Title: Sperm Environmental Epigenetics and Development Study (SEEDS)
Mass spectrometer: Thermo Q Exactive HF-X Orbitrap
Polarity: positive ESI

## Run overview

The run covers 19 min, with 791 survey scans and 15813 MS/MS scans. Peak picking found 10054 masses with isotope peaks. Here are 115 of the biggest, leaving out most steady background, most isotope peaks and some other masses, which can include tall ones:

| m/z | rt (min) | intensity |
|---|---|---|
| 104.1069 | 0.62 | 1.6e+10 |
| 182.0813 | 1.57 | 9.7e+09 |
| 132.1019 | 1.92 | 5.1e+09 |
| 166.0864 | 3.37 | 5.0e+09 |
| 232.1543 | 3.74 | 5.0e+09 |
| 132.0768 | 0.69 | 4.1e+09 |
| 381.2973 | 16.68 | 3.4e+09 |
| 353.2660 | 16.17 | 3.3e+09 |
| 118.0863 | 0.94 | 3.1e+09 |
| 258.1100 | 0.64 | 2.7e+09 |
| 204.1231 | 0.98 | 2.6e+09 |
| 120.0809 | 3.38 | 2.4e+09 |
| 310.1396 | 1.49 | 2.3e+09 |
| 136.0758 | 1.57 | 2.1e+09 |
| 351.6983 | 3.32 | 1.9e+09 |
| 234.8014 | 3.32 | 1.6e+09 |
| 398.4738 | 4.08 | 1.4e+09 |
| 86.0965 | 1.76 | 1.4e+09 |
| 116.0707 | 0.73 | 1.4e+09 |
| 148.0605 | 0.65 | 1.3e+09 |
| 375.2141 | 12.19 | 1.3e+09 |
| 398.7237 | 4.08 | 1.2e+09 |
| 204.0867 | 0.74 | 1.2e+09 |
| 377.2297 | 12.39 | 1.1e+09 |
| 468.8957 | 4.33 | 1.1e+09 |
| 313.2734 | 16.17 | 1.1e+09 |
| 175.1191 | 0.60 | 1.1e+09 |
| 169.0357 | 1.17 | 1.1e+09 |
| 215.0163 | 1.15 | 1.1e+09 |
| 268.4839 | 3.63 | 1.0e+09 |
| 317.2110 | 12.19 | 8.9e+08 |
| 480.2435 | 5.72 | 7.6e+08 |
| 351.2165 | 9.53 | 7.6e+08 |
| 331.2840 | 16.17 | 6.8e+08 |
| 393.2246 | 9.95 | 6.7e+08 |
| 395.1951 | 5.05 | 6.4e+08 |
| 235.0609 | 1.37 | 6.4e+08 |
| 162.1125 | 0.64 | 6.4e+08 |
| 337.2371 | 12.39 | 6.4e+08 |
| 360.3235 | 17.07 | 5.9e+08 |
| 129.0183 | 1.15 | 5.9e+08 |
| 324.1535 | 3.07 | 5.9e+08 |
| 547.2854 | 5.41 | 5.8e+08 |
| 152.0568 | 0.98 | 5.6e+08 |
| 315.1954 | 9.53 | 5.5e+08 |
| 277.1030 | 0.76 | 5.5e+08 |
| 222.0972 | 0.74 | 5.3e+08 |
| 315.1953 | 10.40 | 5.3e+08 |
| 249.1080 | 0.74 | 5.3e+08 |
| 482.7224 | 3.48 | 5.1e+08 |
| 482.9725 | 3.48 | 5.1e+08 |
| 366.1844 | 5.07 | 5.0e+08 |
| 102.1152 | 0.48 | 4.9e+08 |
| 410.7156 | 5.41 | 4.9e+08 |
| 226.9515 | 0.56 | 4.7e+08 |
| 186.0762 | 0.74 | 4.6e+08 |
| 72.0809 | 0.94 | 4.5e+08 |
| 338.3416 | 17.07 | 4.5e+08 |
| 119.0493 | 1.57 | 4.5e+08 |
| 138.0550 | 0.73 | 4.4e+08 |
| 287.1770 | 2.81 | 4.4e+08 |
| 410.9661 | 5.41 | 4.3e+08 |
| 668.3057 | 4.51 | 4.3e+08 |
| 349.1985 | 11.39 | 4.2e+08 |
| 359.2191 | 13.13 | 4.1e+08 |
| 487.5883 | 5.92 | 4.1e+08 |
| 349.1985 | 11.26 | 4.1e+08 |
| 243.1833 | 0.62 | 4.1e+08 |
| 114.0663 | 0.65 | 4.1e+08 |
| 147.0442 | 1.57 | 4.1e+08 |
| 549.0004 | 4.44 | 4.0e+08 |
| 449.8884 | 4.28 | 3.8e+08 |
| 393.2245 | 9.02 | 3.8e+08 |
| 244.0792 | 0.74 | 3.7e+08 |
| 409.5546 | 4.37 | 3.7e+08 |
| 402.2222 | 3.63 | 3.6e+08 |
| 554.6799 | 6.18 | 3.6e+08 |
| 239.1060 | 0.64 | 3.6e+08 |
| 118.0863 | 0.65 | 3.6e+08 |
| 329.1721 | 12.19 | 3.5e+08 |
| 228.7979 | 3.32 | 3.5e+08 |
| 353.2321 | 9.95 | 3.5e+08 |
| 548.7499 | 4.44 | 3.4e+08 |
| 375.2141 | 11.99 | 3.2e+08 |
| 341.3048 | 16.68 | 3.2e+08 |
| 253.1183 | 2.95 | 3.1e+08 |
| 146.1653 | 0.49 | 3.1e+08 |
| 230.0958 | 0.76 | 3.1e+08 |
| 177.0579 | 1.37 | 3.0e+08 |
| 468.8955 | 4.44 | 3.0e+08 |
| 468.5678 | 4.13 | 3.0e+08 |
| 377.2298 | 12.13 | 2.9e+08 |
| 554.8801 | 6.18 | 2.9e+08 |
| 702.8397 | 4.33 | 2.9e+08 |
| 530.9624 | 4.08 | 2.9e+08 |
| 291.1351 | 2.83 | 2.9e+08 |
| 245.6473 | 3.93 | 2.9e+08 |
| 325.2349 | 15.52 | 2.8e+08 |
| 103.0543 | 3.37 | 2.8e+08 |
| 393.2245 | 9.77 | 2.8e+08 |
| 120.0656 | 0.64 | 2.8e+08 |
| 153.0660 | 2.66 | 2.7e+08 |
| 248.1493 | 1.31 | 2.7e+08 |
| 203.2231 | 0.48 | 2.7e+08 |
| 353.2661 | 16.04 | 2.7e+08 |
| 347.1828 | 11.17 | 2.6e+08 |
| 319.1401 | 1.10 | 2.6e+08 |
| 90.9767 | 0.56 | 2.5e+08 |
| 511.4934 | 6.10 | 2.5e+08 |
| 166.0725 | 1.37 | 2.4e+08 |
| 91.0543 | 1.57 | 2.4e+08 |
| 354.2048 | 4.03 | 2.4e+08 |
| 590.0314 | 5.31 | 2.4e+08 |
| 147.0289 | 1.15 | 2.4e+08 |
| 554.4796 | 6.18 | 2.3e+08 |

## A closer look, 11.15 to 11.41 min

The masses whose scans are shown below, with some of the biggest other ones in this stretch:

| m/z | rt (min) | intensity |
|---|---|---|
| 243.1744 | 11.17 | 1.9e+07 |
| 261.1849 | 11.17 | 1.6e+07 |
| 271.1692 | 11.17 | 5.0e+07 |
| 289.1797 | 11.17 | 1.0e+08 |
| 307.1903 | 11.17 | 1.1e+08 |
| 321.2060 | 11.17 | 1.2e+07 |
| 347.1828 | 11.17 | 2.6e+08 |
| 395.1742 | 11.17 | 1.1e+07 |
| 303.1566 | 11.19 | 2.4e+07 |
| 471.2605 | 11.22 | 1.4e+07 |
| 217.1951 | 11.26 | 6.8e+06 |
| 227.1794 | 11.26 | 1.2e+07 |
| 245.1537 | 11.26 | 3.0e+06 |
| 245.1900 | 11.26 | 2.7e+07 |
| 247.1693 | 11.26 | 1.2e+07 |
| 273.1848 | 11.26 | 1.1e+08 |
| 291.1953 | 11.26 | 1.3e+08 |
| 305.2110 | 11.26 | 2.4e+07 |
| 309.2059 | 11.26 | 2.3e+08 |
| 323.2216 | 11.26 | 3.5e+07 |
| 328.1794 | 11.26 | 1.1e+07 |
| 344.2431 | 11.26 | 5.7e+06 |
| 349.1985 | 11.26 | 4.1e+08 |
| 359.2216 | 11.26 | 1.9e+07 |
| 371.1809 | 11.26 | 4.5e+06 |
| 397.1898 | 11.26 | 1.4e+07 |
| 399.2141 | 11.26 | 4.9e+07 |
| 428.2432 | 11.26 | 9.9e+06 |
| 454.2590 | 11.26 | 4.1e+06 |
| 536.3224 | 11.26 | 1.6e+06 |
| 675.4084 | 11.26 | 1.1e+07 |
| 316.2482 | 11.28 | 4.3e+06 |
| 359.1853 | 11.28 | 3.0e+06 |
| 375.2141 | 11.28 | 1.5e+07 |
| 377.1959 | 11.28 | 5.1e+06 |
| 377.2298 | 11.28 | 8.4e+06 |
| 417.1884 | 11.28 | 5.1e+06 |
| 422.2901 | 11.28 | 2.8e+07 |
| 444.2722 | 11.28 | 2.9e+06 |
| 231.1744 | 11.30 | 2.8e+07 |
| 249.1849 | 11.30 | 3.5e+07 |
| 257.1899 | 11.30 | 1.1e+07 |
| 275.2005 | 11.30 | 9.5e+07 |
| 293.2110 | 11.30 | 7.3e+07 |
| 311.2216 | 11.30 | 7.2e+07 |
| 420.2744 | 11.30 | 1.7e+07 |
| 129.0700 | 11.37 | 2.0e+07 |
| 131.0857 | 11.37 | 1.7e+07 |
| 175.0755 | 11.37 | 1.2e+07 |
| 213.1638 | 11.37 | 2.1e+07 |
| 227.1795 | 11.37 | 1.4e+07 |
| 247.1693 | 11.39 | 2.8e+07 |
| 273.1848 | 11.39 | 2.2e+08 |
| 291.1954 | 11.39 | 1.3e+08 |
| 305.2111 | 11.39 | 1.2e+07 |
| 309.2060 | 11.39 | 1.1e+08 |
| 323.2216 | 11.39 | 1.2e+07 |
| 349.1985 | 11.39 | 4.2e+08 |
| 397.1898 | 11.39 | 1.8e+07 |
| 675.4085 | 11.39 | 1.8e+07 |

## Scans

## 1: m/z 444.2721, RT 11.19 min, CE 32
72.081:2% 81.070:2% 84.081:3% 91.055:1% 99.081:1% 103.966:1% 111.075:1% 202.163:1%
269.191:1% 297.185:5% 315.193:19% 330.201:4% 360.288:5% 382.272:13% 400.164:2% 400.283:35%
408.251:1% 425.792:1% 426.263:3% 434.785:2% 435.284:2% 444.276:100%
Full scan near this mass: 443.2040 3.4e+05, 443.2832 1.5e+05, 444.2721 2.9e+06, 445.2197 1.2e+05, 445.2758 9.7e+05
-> Neutral losses: CO2 to 400.283. By mass alone: 84.081 C5H10N+. Ranked ion formulas (unconfirmed): C24H39NNaO5+, score 0.24.

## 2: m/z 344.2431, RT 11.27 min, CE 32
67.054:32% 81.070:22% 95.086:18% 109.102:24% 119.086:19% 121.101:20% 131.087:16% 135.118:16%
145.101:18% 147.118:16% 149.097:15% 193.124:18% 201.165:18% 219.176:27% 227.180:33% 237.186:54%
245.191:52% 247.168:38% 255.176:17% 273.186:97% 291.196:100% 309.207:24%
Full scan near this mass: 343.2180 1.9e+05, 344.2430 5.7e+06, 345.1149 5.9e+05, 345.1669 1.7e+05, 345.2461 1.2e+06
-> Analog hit: alprostadil | CCCCCC(O)C=CC1C(O)CC(=O)C1CCCCCCC(=O)O | [M+NH4]+ | delta -28.0313 | -C2H4. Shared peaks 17, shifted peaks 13. Formula C18H30O5, [M+NH4]+. Treat the relationship as a lead only.
Peak assignments: m/z 67.054 C5H7+; m/z 81.070 C6H9+; m/z 95.086 C7H11+; m/z 109.102 C8H13+; m/z 119.086 C9H11+; m/z 121.101 C9H13+; m/z 131.087 C10H11+; m/z 135.118 C10H15+; m/z 145.101 C11H13+; m/z 149.097 C10H13O+; m/z 227.180 C17H23+; m/z 237.186 C15H25O2+; m/z 245.191 C17H25O+; m/z 273.186 C18H25O2+; m/z 291.196 C18H27O3+; m/z 309.207 C18H29O4+

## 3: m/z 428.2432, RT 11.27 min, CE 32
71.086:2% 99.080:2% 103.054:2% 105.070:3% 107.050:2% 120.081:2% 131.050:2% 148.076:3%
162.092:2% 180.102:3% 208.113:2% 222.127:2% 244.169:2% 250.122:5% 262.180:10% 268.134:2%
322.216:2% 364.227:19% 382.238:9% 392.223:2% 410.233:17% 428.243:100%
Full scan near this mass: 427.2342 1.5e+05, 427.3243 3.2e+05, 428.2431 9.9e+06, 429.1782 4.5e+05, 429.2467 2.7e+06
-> Ion formula C25H34NO5+; adduct and structure open. Estimated probability 0.99.
Peak assignments: m/z 71.086 C5H11+; m/z 99.080 C6H11O+; m/z 103.054 C8H7+; m/z 105.070 C8H9+; m/z 107.050 C7H7O+; m/z 120.081 C8H10N+; m/z 131.050 C9H7O+; m/z 148.076 C9H10NO+; m/z 162.092 C10H12NO+; m/z 180.102 C10H14NO2+; m/z 208.113 C15H14N+; m/z 222.127 C16H16N+; m/z 244.169 C16H22NO+; m/z 250.122 C17H16NO+; m/z 262.180 C16H24NO2+; m/z 268.134 C17H18NO2+; m/z 322.216 C22H28NO+; m/z 364.227 C24H30NO2+; m/z 382.238 C24H32NO3+; m/z 392.223 C25H30NO3+; m/z 410.233 C25H32NO4+; m/z 428.243 precursor

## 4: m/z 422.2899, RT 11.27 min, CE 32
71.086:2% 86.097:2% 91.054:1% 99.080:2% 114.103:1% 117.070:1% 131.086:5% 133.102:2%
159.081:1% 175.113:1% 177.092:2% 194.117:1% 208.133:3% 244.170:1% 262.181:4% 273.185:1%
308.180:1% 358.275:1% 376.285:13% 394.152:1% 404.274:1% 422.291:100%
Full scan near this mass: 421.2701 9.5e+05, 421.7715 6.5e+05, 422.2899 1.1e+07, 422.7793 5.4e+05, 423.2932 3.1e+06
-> Likely formula C24H39NO5 ([M+H]+, ion C24H40NO5+). Estimated probability 0.82.
Peak assignments: m/z 71.086 C5H11+; m/z 86.097 C5H12N+; m/z 91.054 C7H7+; m/z 99.080 C6H11O+; m/z 117.070 C9H9+; m/z 131.086 C10H11+; m/z 133.102 C10H13+; m/z 159.081 C11H11O+; m/z 175.113 C12H15O+; m/z 177.092 C11H13O2+; m/z 194.117 C11H16NO2+; m/z 208.133 C12H18NO2+; m/z 244.170 C16H22NO+; m/z 262.181 C16H24NO2+; m/z 273.185 C18H25O2+; m/z 358.275 C23H36NO2+; m/z 376.285 C23H38NO3+; m/z 422.291 precursor

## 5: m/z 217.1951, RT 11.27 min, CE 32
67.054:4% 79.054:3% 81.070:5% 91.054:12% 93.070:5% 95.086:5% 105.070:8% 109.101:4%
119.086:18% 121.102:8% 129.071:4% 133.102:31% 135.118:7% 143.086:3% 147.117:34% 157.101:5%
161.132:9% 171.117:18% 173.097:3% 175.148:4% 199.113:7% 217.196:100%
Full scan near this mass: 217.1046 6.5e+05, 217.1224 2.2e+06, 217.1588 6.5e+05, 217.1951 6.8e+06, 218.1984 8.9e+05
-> Ion formula C16H25+; adduct and structure open. Estimated probability 1.00.
Peak assignments: m/z 67.054 C5H7+; m/z 79.054 C6H7+; m/z 81.070 C6H9+; m/z 91.054 C7H7+; m/z 93.070 C7H9+; m/z 95.086 C7H11+; m/z 105.070 C8H9+; m/z 109.101 C8H13+; m/z 119.086 C9H11+; m/z 121.102 C9H13+; m/z 133.102 C10H13+; m/z 135.118 C10H15+; m/z 147.117 C11H15+; m/z 161.132 C12H17+; m/z 175.148 C13H19+; m/z 217.196 precursor

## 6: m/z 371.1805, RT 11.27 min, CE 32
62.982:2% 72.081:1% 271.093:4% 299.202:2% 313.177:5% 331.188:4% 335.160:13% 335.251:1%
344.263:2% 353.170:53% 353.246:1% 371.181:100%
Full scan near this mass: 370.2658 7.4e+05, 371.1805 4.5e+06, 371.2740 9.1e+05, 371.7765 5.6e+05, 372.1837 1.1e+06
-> Comes out with scan 2, and the two masses fit one molecule, C18H30O5, as [M+NH4]+ there and [M+2Na-H]+ here. Without that clue: Neutral losses: H2O to 353.170, 2 H2O to 335.160.

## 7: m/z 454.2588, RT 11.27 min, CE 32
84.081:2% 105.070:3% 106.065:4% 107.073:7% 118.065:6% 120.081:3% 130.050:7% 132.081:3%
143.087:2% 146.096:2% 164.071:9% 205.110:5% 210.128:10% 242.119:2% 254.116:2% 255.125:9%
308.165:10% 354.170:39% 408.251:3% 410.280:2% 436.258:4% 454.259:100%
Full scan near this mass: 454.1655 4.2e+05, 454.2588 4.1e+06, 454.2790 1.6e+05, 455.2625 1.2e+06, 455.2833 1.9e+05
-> Tentative composition C27H36NO5+. Estimated probability 0.89.
Peak assignments: m/z 84.081 C5H10N+; m/z 105.070 C8H9+; m/z 106.065 C7H8N+; m/z 107.073 C7H9N+•; m/z 118.065 C8H8N+; m/z 120.081 C8H10N+; m/z 130.050 C5H8NO3+; m/z 132.081 C9H10N+; m/z 143.087 C11H11+; m/z 146.096 C10H12N+; m/z 164.071 C9H10NO2+; m/z 205.110 C12H15NO2+•; m/z 210.128 C15H16N+; m/z 255.125 C16H17NO2+•; m/z 308.165 C20H22NO2+; m/z 354.170 C21H24NO4+; m/z 454.259 precursor

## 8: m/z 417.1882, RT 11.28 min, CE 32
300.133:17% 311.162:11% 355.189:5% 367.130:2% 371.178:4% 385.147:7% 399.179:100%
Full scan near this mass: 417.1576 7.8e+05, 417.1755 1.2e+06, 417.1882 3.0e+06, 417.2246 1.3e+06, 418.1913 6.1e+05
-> Tentative composition C21H30NaO7+. Estimated probability 0.81. The spectrum may be mixed.
Peak assignments: m/z 300.133 C16H21NaO4+•; m/z 311.162 C18H24NaO3+; m/z 355.189 C20H28NaO4+; m/z 399.179 C21H28NaO6+

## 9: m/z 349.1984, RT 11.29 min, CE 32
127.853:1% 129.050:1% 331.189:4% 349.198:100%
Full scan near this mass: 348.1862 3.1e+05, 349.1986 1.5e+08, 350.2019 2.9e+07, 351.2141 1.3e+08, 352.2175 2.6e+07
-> Comes out with scan 2, and the two masses fit one molecule, C18H30O5, as [M+NH4]+ there and [M+Na]+ here. So this ion is probably C18H30NaO5+.
Peak assignments: m/z 331.189 C18H28NaO4+; m/z 349.198 precursor

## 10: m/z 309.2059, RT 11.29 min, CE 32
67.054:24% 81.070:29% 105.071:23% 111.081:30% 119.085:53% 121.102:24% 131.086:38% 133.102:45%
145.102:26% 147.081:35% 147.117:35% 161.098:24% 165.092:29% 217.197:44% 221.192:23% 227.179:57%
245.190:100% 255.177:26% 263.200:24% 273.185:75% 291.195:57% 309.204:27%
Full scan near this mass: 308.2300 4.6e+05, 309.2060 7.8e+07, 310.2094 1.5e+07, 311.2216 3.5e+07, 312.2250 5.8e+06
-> Comes out with scan 2, and the two masses fit one molecule, C18H30O5, as [M+NH4]+ there and [M+H-H2O]+ here. So this ion is probably C18H29O4+.
Peak assignments: m/z 67.054 C5H7+; m/z 81.070 C6H9+; m/z 111.081 C7H11O+; m/z 119.085 C9H11+; m/z 121.102 C9H13+; m/z 131.086 C10H11+; m/z 133.102 C10H13+; m/z 145.102 C11H13+; m/z 147.081 C10H11O+; m/z 147.117 C11H15+; m/z 227.179 C17H23+; m/z 245.190 C17H25O+; m/z 263.200 C17H27O2+; m/z 273.185 C18H25O2+; m/z 291.195 C18H27O3+; m/z 309.204 precursor

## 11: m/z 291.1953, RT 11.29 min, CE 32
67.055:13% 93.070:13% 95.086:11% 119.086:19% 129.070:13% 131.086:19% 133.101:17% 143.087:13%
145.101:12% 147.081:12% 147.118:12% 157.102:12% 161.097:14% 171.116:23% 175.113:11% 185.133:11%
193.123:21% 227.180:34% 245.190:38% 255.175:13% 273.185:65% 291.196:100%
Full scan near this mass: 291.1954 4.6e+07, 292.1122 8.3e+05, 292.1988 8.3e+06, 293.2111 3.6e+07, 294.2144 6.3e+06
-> Appears at about the same time as scan 2, and together they fit one molecule, C18H30O5, as [M+NH4]+ there and [M+H-2H2O]+ here. The ion is then C18H27O3+.
Peak assignments: m/z 67.055 C5H7+; m/z 93.070 C7H9+; m/z 95.086 C7H11+; m/z 119.086 C9H11+; m/z 129.070 C10H9+; m/z 131.086 C10H11+; m/z 133.101 C10H13+; m/z 145.101 C11H13+; m/z 147.081 C10H11O+; m/z 147.118 C11H15+; m/z 157.102 C12H13+; m/z 185.133 C14H17+; m/z 193.123 C12H17O2+; m/z 227.180 C17H23+; m/z 245.190 C17H25O+; m/z 255.175 C18H23O+; m/z 273.185 C18H25O2+; m/z 291.196 precursor

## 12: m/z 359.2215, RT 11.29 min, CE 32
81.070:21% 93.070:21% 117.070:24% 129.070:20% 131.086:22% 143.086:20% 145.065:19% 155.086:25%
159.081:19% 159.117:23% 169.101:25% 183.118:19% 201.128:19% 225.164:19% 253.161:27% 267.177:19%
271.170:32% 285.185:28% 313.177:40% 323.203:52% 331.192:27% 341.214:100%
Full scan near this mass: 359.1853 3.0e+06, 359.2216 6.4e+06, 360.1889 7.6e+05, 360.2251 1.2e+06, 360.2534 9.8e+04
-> Ion formula C22H31O4+; adduct and structure open. Estimated probability 0.98.
Peak assignments: m/z 81.070 C6H9+; m/z 93.070 C7H9+; m/z 117.070 C9H9+; m/z 129.070 C10H9+; m/z 131.086 C10H11+; m/z 143.086 C11H11+; m/z 145.065 C10H9O+; m/z 155.086 C12H11+; m/z 159.081 C11H11O+; m/z 159.117 C12H15+; m/z 169.101 C13H13+; m/z 183.118 C14H15+; m/z 201.128 C14H17O+; m/z 225.164 C17H21+; m/z 271.170 C18H23O2+; m/z 285.185 C19H25O2+; m/z 331.192 C20H27O4+

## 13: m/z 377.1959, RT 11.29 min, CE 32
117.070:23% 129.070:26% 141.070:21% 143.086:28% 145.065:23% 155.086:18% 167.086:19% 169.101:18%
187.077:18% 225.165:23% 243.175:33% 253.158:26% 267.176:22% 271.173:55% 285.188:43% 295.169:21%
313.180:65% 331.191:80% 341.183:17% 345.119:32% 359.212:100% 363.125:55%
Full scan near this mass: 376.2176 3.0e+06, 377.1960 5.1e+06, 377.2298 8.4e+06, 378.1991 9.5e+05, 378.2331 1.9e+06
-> Tentative composition C21H29O6+. Estimated probability 0.87. The spectrum may be mixed.
Peak assignments: m/z 117.070 C9H9+; m/z 129.070 C10H9+; m/z 141.070 C11H9+; m/z 143.086 C11H11+; m/z 145.065 C10H9O+; m/z 155.086 C12H11+; m/z 167.086 C13H11+; m/z 169.101 C13H13+; m/z 243.175 C17H23O+; m/z 253.158 C18H21O+; m/z 295.169 C20H23O2+; m/z 313.180 C20H25O3+; m/z 331.191 C20H27O4+

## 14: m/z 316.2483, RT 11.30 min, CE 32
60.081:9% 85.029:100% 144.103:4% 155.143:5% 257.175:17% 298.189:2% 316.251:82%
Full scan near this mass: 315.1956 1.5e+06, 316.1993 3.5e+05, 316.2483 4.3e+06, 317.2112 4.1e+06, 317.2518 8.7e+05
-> [M+H]+ of CAR 10:0, C17H33NO4; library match, given at the level the spectrum supports. Class: acylcarnitine.
Peak assignments: m/z 60.081 C3H10N+; m/z 85.029 C4H5O2+; m/z 155.143 C10H19O+; m/z 257.175 C14H25O4+; m/z 316.251 precursor

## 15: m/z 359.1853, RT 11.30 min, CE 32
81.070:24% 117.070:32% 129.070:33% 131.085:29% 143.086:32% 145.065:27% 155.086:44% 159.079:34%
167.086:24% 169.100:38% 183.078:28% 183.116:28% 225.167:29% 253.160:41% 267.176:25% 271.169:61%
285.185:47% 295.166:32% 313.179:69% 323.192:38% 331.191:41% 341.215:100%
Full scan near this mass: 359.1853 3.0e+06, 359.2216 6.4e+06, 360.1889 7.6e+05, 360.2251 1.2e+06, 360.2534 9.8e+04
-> Neutral losses: CO to 331.191, C2H2O3 to 285.185. By mass alone: 167.086 C13H11+, 143.086 C11H11+, 131.085 C10H11+, 129.070 C10H9+, 117.070 C9H9+, 81.070 C6H9+. The spectrum may be mixed.

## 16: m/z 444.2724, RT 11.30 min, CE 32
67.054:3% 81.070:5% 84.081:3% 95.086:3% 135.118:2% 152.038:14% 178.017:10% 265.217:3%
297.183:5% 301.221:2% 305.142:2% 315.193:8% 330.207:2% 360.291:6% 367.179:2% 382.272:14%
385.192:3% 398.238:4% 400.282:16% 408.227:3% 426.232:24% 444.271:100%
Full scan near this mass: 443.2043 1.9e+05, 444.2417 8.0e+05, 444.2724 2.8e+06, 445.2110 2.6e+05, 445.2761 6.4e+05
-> Appears at about the same time as scan 4, and together they fit one molecule, C24H39NO5, as [M+H]+ there and [M+Na]+ here. That would make the ion C24H39NNaO5+.
Peak assignments: m/z 67.054 C5H7+; m/z 81.070 C6H9+; m/z 84.081 C5H10N+; m/z 95.086 C7H11+; m/z 265.217 C17H29O2+; m/z 297.183 C18H26NaO2+; m/z 315.193 C18H28NaO3+; m/z 330.207 C20H28NO3+; m/z 360.291 C23H38NO2+; m/z 382.272 C23H37NNaO2+; m/z 400.282 C23H39NNaO3+; m/z 444.271 precursor

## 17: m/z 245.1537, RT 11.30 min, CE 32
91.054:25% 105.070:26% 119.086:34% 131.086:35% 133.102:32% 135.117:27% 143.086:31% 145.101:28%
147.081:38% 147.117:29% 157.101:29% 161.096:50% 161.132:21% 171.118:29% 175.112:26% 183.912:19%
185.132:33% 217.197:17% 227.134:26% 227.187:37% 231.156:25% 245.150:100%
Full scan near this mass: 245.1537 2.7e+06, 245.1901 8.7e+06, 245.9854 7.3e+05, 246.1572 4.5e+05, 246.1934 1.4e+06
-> Ion formula C16H21O2+; adduct and structure open. Estimated probability 0.99.
Peak assignments: m/z 91.054 C7H7+; m/z 105.070 C8H9+; m/z 119.086 C9H11+; m/z 131.086 C10H11+; m/z 133.102 C10H13+; m/z 135.117 C10H15+; m/z 143.086 C11H11+; m/z 145.101 C11H13+; m/z 147.081 C10H11O+; m/z 147.117 C11H15+; m/z 157.101 C12H13+; m/z 161.096 C11H13O+; m/z 161.132 C12H17+; m/z 171.118 C13H15+; m/z 175.112 C12H15O+; m/z 185.132 C14H17+

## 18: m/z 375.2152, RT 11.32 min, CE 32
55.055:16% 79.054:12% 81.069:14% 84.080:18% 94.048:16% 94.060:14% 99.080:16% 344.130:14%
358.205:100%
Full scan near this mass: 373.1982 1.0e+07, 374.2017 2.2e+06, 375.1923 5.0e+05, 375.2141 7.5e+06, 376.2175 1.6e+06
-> By mass alone: 84.080 C5H10N+, 55.055 C4H7+. Possible markers: 84.080 (lysine or pipecolate immonium).

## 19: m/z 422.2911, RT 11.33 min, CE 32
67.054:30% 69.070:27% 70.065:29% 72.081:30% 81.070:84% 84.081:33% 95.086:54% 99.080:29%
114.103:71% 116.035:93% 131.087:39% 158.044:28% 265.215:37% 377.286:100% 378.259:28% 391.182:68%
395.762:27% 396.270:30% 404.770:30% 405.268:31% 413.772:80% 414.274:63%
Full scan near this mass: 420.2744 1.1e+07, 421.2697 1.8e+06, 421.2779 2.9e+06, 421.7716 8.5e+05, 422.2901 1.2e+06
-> Ion formula C24H40NO5+; adduct and structure open. A better scan would help confirm this. The spectrum may be mixed.

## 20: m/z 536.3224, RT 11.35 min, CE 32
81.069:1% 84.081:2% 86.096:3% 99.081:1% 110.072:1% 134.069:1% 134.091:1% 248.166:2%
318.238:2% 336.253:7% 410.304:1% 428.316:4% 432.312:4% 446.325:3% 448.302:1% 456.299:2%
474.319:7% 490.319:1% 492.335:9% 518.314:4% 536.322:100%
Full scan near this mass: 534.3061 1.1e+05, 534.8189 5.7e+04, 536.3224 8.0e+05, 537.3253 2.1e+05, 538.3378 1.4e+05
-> Neutral losses: H2O to 518.314. By mass alone: 110.072 C5H8N3+, 99.081 C6H11O+, 86.096 C5H12N+, 84.081 C5H10N+. Possible markers: 86.096 (leucine or isoleucine immonium), 84.081 (lysine or pipecolate immonium). Ranked ion formulas (unconfirmed): C30H42N5O4+, score 0.14.

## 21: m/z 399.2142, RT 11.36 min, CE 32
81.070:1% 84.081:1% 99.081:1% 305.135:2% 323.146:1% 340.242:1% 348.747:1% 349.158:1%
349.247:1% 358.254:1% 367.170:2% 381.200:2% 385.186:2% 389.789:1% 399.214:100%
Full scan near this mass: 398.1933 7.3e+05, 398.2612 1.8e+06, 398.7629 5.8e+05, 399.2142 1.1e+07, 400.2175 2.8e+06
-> By mass alone: 99.081 C6H11O+, 84.081 C5H10N+, 81.070 C6H9+. Possible markers: 84.081 (lysine or pipecolate immonium).

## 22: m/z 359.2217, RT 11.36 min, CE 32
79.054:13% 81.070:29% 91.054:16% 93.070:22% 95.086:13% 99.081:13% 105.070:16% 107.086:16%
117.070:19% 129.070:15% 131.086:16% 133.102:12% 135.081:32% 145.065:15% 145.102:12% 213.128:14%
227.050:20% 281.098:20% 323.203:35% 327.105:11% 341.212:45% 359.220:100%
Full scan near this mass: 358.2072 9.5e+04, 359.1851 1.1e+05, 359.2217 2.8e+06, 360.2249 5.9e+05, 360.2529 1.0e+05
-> Ion formula C22H31O4+; adduct and structure open. Estimated probability 1.00.
Peak assignments: m/z 79.054 C6H7+; m/z 81.070 C6H9+; m/z 91.054 C7H7+; m/z 93.070 C7H9+; m/z 95.086 C7H11+; m/z 99.081 C6H11O+; m/z 105.070 C8H9+; m/z 107.086 C8H11+; m/z 117.070 C9H9+; m/z 129.070 C10H9+; m/z 131.086 C10H11+; m/z 133.102 C10H13+; m/z 135.081 C9H11O+; m/z 145.065 C10H9O+; m/z 213.128 C15H17O+; m/z 341.212 C22H29O3+; m/z 359.220 precursor

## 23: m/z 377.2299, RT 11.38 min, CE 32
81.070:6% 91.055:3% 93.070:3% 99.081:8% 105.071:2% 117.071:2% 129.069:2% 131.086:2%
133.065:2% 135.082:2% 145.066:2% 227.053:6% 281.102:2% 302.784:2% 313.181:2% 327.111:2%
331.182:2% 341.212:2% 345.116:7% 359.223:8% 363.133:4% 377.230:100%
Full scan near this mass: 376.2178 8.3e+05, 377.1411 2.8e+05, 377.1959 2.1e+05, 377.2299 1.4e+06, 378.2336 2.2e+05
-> Tentative composition C20H34NaO5+.

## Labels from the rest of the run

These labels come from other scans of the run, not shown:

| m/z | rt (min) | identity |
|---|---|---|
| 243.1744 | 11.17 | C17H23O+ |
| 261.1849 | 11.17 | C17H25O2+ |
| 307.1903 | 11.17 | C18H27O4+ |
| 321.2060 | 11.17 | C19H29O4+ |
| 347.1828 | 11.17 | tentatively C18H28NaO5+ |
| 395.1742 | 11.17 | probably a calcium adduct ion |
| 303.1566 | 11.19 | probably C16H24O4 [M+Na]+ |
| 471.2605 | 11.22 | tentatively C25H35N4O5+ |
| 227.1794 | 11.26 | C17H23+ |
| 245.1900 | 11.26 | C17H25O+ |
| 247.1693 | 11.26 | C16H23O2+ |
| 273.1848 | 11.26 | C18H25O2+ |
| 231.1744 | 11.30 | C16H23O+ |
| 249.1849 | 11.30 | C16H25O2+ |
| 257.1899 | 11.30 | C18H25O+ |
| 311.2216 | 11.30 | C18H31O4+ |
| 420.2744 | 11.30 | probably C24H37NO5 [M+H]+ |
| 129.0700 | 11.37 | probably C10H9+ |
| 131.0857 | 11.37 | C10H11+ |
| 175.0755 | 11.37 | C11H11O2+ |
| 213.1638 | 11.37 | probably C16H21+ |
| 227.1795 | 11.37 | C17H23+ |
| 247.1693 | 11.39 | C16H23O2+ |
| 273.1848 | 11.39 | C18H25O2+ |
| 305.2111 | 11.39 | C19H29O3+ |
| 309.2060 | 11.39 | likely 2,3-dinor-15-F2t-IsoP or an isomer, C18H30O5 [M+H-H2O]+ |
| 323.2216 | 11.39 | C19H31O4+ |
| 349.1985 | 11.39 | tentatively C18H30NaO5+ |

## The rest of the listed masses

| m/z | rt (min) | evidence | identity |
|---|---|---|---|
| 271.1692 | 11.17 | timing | probably [M+H-2H2O]+ of the molecule that gives 307.1903 (C18H26O4) |
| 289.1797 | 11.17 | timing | probably [M+H-H2O]+ of the molecule that gives 307.1903 (C18H26O4) |
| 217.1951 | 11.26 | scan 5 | C16H25+ |
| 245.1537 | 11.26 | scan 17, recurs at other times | C16H21O2+ (perhaps background, or a peak's tail) |
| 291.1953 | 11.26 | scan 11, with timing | probably [M+H-2H2O]+ of the molecule that gives 344.2431 (C18H30O5) |
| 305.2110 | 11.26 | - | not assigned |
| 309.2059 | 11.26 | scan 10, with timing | probably [M+H-H2O]+ of the molecule that gives 344.2431 (C18H30O5) |
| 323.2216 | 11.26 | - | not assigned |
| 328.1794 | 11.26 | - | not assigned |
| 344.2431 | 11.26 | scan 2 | probably C18H30O5 [M+NH4]+ |
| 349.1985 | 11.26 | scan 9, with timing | probably [M+Na]+ of the molecule that gives 344.2431 (C18H30O5) |
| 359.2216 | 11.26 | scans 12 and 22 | C22H31O4+ |
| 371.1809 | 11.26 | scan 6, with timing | probably [M+2Na-H]+ of the molecule that gives 344.2431 (C18H30O5) |
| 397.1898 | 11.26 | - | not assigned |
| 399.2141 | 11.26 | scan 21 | not assigned |
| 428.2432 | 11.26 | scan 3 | C25H34NO5+ |
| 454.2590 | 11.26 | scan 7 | tentatively C27H36NO5+ |
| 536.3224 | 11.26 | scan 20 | not assigned |
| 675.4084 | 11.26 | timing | probably [2M+Na]+ of the molecule that gives 344.2431 (C18H30O5) |
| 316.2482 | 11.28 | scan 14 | putatively CAR 10:0, C17H33NO4 [M+H]+ |
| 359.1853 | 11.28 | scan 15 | not assigned |
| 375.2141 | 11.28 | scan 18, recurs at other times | not assigned (perhaps background, or a peak's tail) |
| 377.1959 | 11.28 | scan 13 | tentatively C21H29O6+ (the spectrum may be mixed) |
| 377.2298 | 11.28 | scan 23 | tentatively C20H34NaO5+ |
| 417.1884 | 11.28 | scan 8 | tentatively C21H30NaO7+ (the spectrum may be mixed) |
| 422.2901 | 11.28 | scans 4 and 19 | probably C24H39NO5 [M+H]+ |
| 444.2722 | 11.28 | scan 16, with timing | probably [M+Na]+ of the molecule that gives 422.2901 (C24H39NO5) |
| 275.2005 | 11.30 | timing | probably [M+H-2H2O]+ of the molecule that gives 311.2216 (C18H30O4) |
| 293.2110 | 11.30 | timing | probably [M+H-H2O]+ of the molecule that gives 311.2216 (C18H30O4) |
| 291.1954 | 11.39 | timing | probably [M+H-2H2O]+ of the molecule that gives 309.2060 (likely 2,3-dinor-15-F2t-IsoP or an isomer) |
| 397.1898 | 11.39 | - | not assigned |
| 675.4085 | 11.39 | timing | probably [2M+Na]+ of the molecule that gives 309.2060 (likely 2,3-dinor-15-F2t-IsoP or an isomer) |

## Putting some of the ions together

- At 11.17 min, 3 masses probably come from one molecule, C18H26O4: 307.1903 [M+H]+, 289.1797 [M+H-H2O]+ and 271.1692 [M+H-2H2O]+.
- At 11.26 min, 6 masses probably come from one molecule, C18H30O5: 344.2431 [M+NH4]+, 349.1985 [M+Na]+, 309.2059 [M+H-H2O]+, 291.1953 [M+H-2H2O]+, 371.1809 [M+2Na-H]+ and 675.4084 [2M+Na]+.
- At 11.28 min, 2 masses probably come from one molecule, C24H39NO5: 422.2901 [M+H]+ and 444.2722 [M+Na]+.
- At 11.30 min, 3 masses probably come from one molecule, C18H30O4: 311.2216 [M+H]+, 293.2110 [M+H-H2O]+ and 275.2005 [M+H-2H2O]+.
- At 11.39 min, 3 masses probably come from one molecule, likely 2,3-dinor-15-F2t-IsoP or an isomer (C18H30O5): 309.2060 [M+H-H2O]+, 291.1954 [M+H-2H2O]+ and 675.4085 [2M+Na]+.